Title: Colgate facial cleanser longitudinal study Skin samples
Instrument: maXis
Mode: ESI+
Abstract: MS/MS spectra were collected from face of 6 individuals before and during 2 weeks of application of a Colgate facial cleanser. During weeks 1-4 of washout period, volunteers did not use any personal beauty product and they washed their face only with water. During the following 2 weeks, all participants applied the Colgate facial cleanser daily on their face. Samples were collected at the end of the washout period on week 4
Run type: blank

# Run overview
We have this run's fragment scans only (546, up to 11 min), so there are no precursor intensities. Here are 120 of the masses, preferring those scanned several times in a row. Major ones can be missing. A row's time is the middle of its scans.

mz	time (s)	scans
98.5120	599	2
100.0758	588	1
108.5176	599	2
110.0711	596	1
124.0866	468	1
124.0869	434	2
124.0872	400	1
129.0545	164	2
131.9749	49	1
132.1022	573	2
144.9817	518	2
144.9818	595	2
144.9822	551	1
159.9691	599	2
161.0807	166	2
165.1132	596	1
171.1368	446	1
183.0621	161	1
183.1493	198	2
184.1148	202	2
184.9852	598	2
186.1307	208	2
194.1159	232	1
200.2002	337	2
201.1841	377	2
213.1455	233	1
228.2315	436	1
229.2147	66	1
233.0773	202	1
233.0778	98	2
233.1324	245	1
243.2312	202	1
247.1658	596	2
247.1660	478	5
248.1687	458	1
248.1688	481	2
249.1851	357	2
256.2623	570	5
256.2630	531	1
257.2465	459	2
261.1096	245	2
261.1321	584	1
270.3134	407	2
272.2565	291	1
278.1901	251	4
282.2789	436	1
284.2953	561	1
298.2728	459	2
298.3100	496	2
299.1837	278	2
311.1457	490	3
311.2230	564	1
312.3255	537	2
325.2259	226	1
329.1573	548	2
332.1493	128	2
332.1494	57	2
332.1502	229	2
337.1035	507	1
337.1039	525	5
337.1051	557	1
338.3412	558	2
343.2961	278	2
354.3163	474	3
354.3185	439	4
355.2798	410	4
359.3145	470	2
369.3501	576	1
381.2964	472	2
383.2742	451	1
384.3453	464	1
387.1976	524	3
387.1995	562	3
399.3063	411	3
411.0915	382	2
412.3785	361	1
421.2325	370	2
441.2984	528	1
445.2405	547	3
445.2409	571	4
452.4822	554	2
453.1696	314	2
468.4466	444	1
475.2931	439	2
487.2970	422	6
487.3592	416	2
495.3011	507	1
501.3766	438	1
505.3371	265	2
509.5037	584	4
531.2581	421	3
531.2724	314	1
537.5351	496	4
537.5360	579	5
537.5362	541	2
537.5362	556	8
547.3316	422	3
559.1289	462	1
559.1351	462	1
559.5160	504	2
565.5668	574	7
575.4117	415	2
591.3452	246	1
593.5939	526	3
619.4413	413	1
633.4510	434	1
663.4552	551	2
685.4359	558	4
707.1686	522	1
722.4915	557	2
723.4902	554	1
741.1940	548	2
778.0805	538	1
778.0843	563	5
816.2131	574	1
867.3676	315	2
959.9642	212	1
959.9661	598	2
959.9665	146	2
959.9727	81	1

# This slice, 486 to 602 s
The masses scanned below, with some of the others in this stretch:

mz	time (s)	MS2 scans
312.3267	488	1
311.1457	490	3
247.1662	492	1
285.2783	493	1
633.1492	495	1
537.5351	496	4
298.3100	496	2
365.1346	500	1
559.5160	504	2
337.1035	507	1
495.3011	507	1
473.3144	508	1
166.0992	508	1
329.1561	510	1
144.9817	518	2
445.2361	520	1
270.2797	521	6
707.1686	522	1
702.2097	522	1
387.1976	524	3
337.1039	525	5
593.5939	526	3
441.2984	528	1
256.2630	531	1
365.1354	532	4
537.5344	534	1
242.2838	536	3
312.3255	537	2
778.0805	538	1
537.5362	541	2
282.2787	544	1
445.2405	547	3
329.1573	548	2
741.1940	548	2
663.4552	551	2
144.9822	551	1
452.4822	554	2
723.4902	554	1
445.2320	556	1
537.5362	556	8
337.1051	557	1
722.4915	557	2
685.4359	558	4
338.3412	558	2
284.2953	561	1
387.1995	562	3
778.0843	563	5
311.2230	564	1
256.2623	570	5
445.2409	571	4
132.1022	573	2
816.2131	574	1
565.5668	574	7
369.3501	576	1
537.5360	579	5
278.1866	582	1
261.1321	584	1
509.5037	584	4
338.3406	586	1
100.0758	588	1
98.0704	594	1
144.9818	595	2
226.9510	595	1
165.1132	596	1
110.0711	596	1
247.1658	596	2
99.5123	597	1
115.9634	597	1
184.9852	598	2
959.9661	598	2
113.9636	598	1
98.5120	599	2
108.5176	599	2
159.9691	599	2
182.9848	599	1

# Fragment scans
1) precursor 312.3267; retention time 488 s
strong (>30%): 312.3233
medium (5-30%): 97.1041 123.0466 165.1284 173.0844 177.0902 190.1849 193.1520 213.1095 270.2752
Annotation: The ion is C20H42NO+. This scan alone may not settle the call.

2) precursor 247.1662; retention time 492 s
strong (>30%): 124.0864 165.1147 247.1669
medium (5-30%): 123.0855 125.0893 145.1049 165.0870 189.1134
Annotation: The ion is C12H19N6+. This scan alone may not settle the call. Estimated probability 0.96.
Peak assignments: 124.0864: C6H10N3+; 165.0870: C6H9N6+ (C6H10 lost); 189.1134: C10H13N4+ (C2H6N2 lost); 247.1669: C12H19N6+ (precursor)

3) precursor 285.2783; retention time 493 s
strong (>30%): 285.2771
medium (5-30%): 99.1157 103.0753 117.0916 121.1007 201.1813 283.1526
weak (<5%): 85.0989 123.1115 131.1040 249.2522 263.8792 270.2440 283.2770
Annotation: Likely formula C18H36O2 ([M+H]+, ion C18H37O2+).

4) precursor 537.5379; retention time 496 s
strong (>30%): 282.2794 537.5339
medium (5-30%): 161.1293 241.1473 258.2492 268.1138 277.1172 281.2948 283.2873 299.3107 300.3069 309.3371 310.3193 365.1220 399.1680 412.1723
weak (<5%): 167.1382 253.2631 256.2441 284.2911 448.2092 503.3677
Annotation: [M+H]+ of C34H68N2O2; a weak lead is N-[2-(hexadecanoylamino)ethyl]hexadecanamide, CCCCCCCCCCCCCCCC(=O)NCCNC(=O)CCCCCCCCCCCCCCC or something close to it. This scan alone may not settle the call. Estimated probability 0.63.
Peak assignments: 161.1293: C7H17N2O2+; 281.2948: C18H37N2+; 282.2794: C18H36NO+; 537.5339: C34H69N2O2+ (precursor)

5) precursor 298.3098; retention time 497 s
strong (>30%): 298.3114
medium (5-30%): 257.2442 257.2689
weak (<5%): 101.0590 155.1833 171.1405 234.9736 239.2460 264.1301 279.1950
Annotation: Likely formula C19H39NO ([M+H]+, ion C19H40NO+).

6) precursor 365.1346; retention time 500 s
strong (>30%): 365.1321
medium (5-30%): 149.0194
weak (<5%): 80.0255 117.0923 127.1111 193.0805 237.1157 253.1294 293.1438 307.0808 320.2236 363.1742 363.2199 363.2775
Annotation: Best ion formula, uncertain: C20H22NaO5+. This scan alone may not settle the call.

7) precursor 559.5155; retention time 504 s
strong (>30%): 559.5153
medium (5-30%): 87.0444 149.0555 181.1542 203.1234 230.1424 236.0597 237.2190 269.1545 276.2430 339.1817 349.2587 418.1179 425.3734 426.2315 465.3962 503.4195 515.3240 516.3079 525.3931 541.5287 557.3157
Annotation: Best ion formula, uncertain: C34H68N2NaO2+. This ion alone may not settle the call.

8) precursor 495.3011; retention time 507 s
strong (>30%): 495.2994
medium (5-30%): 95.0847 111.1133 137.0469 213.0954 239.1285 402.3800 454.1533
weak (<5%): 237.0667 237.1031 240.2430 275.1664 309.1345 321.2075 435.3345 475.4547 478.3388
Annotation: The ion is C29H45NaO3P+. This ion alone may not settle the call.

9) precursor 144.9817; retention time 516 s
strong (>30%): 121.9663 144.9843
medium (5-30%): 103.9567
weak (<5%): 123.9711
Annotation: Likely inorganic or metal-containing ion. Estimated probability 0.80.

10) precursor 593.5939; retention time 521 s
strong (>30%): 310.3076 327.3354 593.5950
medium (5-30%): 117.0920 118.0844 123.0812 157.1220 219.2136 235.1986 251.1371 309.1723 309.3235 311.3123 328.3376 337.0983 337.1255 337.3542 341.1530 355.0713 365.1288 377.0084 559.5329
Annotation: Best ion formula, uncertain: C38H77N2O2+. Estimated probability 0.58.
Peak assignments: 117.0920: C6H13O2+; 123.0812: C8H11O+; 157.1220: C9H17O2+; 309.3235: C20H41N2+; 310.3076: C20H40NO+; 327.3354: C20H43N2O+; 593.5950: C38H77N2O2+ (precursor)
Candidates for C38H76N2O2 [M+H]+, with the chance of each: 44% CCCCCCCCCCCCCCCCCC(=O)NCCNC(=O)CCCCCCCCCCCCCCCCC; 56% other

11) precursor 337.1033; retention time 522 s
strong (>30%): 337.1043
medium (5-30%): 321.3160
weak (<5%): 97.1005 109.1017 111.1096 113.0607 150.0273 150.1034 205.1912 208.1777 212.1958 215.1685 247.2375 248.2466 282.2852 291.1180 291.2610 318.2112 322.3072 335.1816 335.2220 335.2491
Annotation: Small ions: 113.0607 C6H9O2+, 109.1017 C8H13+, 97.1005 C7H13+. No formula scored well. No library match.

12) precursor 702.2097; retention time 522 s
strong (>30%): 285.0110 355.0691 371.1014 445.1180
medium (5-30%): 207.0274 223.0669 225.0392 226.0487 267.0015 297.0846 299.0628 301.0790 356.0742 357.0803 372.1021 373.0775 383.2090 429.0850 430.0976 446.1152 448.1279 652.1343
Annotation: Likely siloxane background ion. This scan alone may not settle the call. Estimated probability 0.93.

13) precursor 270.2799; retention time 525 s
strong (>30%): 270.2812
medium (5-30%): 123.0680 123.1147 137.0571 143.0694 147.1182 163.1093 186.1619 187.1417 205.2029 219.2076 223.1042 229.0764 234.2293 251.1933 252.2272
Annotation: Best ion formula, uncertain: C17H36NO+. This scan alone may not settle the call. Much of the strong signal is not assigned to this ion.

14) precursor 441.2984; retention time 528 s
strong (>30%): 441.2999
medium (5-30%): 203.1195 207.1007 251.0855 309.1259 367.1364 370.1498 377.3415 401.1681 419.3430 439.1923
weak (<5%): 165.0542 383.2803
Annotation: Best ion formula, uncertain: C26H42NaO4+. This ion alone may not settle the call.

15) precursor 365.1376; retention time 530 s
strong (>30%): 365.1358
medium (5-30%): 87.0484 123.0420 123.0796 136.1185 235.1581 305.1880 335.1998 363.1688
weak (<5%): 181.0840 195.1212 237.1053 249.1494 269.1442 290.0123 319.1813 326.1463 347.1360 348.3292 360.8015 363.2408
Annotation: Best ion formula, uncertain: C20H22NaO5+. This scan alone may not settle the call.

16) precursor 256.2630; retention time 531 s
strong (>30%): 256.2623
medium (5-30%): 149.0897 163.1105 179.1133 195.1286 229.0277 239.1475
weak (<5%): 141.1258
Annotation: Best ion formula, uncertain: C16H34NO+.

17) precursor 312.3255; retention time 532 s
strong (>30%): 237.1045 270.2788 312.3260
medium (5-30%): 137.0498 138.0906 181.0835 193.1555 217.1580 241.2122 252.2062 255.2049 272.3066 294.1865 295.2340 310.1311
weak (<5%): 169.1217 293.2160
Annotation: Best ion formula, uncertain: C20H42NO+. This scan alone may not settle the call.

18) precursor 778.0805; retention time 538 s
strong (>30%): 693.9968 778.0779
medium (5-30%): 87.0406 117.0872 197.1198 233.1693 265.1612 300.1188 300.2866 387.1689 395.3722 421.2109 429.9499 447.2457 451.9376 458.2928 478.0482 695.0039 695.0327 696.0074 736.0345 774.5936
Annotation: Mass differences fit C3H6 to 736.0345. No formula scored well. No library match.

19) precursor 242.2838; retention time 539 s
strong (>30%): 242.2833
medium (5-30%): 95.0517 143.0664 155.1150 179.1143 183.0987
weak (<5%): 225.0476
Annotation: The ion is C16H36N+.

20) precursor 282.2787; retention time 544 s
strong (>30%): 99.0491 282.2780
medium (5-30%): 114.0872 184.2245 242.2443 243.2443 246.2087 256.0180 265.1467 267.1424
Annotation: Best ion formula, uncertain: C18H36NO+. Much of the strong signal is not assigned to this ion.

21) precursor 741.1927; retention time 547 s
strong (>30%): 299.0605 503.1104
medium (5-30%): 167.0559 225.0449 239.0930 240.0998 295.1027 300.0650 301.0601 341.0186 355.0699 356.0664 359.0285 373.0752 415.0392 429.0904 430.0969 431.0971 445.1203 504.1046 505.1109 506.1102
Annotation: Likely siloxane background ion. Estimated probability 0.95.

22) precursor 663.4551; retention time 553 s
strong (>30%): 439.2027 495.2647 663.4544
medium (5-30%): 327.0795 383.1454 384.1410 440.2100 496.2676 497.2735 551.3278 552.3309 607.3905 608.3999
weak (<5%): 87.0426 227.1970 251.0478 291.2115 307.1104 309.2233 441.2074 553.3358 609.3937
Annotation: Neutral formula C42H63O4P ([M+H]+); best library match Tris(2,4-di-tert-butylphenyl)phosphate, SMILES CC(C)(C)c1ccc(OP(=O)(Oc2ccc(C(C)(C)C)cc2C(C)(C)C)Oc2ccc(C(C)(C)C)cc2C(C)(C)C)c(C(C)(C)C)c1.
Peak assignments: 439.2027: C26H32O4P+; 495.2647: C30H40O4P+; 551.3278: C34H48O4P+; 607.3905: C38H56O4P+ (C4H8 lost); 663.4544: C42H64O4P+ (precursor)

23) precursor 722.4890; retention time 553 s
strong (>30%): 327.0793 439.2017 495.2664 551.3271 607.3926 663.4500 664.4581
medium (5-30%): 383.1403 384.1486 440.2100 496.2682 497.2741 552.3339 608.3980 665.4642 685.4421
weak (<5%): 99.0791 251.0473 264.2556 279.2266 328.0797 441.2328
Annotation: Best ion formula, uncertain: C44H69NO5P+. Estimated probability 0.58.
Peak assignments: 439.2017: C26H32O4P+; 495.2664: C30H40O4P+; 551.3271: C34H48O4P+; 607.3926: C38H56O4P+; 663.4500: C42H64O4P+ (C2H5NO lost)

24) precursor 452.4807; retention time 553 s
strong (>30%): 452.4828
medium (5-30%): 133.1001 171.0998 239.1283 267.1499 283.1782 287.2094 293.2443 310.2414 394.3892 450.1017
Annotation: The ion is C30H62NO+. This scan alone may not settle the call.

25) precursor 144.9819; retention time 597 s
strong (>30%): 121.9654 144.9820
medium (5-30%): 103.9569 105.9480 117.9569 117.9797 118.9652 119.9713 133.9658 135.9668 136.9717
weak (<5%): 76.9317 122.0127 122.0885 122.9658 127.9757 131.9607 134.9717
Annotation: Likely inorganic or metal-containing ion. Estimated probability 0.80.

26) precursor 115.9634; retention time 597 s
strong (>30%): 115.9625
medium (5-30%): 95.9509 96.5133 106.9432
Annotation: Likely inorganic or metal-containing ion. This scan alone may not settle the call. Estimated probability 0.75.

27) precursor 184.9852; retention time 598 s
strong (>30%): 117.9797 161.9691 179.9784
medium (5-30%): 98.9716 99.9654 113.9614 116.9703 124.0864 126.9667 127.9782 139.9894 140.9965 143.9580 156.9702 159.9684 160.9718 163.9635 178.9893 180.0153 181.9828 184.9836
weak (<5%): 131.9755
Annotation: Likely inorganic or metal-containing ion. Estimated probability 0.80.

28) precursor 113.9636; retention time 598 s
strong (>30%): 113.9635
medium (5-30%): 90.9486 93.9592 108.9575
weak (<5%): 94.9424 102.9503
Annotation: Likely inorganic or metal-containing ion. This scan alone may not settle the call. Estimated probability 0.75.

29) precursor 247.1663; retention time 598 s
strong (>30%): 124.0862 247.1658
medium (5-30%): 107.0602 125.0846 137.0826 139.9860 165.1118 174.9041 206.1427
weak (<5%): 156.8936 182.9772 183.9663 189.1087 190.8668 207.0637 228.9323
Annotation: The ion is C12H19N6+. This scan alone may not settle the call. Estimated probability 0.97.
Peak assignments: 107.0602: C6H7N2+; 124.0862: C6H10N3+; 137.0826: C6H9N4+; 247.1658: C12H19N6+ (precursor)

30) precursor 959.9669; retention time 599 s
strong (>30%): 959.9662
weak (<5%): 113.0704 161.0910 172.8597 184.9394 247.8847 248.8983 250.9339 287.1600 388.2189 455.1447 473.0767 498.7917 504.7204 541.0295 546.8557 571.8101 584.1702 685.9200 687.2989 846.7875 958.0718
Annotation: Small ions: 161.0910 C6H13N2O3+, 113.0704 C5H9N2O+. No formula scored well. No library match.

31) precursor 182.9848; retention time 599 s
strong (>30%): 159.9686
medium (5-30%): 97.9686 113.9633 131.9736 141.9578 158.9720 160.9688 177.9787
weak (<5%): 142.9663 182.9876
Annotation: Likely inorganic or metal-containing ion. Estimated probability 0.80.

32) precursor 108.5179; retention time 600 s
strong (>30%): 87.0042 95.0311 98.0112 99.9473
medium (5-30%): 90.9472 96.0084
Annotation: Likely inorganic or metal-containing ion. This scan alone may not settle the call. Estimated probability 0.77.

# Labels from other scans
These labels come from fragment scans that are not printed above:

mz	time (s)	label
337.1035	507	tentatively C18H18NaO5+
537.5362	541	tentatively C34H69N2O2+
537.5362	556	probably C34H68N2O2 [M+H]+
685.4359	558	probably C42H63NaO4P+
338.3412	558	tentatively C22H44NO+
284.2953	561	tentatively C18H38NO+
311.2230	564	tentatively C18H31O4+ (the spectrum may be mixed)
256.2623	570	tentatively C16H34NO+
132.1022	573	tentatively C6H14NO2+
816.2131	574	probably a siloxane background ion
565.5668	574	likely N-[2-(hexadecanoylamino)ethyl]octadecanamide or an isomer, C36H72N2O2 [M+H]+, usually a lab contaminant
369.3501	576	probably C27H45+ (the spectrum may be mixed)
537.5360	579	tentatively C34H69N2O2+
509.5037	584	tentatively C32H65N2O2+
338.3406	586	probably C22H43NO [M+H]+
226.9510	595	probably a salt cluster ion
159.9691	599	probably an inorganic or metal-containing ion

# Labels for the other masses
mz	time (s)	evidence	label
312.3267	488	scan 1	probably C20H42NO+
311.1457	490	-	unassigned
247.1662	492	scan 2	probably C12H19N6+
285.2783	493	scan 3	probably C18H36O2 [M+H]+
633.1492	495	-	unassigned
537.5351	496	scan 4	tentatively N-[2-(hexadecanoylamino)ethyl]hexadecanamide or an isomer, C34H68N2O2 [M+H]+, usually a lab contaminant
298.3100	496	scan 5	probably C19H39NO [M+H]+
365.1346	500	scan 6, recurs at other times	tentatively C20H22NaO5+ (perhaps background, or a peak's tail)
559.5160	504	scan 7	tentatively C34H68N2NaO2+
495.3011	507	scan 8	probably C29H45NaO3P+
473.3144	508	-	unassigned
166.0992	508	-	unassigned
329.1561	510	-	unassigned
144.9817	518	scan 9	probably an inorganic or metal-containing ion
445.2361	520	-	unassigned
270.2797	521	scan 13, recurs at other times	tentatively C17H36NO+ (the spectrum may be mixed) (perhaps background, or a peak's tail)
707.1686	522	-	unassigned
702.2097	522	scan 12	probably a siloxane background ion
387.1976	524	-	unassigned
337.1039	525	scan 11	unassigned
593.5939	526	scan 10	tentatively C38H77N2O2+
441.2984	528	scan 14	tentatively C26H42NaO4+
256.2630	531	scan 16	tentatively C16H34NO+
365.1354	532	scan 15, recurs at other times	tentatively C20H22NaO5+ (perhaps background, or a peak's tail)
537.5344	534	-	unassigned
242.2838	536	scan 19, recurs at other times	probably C16H36N+ (perhaps background, or a peak's tail)
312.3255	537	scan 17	tentatively C20H42NO+
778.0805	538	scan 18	unassigned
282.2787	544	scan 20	tentatively C18H36NO+ (the spectrum may be mixed)
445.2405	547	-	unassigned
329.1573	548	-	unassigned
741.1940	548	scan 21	probably a siloxane background ion
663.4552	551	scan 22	putatively Tris(2,4-di-tert-butylphenyl)phosphate, C42H63O4P [M+H]+, usually a lab contaminant
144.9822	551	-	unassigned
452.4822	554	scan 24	probably C30H62NO+
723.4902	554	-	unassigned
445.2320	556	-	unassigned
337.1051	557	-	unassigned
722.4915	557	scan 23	tentatively C44H69NO5P+
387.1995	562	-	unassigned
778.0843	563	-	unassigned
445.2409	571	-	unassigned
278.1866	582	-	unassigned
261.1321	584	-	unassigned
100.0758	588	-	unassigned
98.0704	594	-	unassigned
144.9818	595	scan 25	probably an inorganic or metal-containing ion
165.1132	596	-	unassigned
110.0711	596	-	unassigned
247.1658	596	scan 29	probably C12H19N6+
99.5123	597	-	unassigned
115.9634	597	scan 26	probably an inorganic or metal-containing ion
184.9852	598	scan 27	probably an inorganic or metal-containing ion
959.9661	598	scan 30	unassigned
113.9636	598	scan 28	probably an inorganic or metal-containing ion
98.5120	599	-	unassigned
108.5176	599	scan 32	probably an inorganic or metal-containing ion
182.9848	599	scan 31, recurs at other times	probably an inorganic or metal-containing ion (perhaps background, or a peak's tail)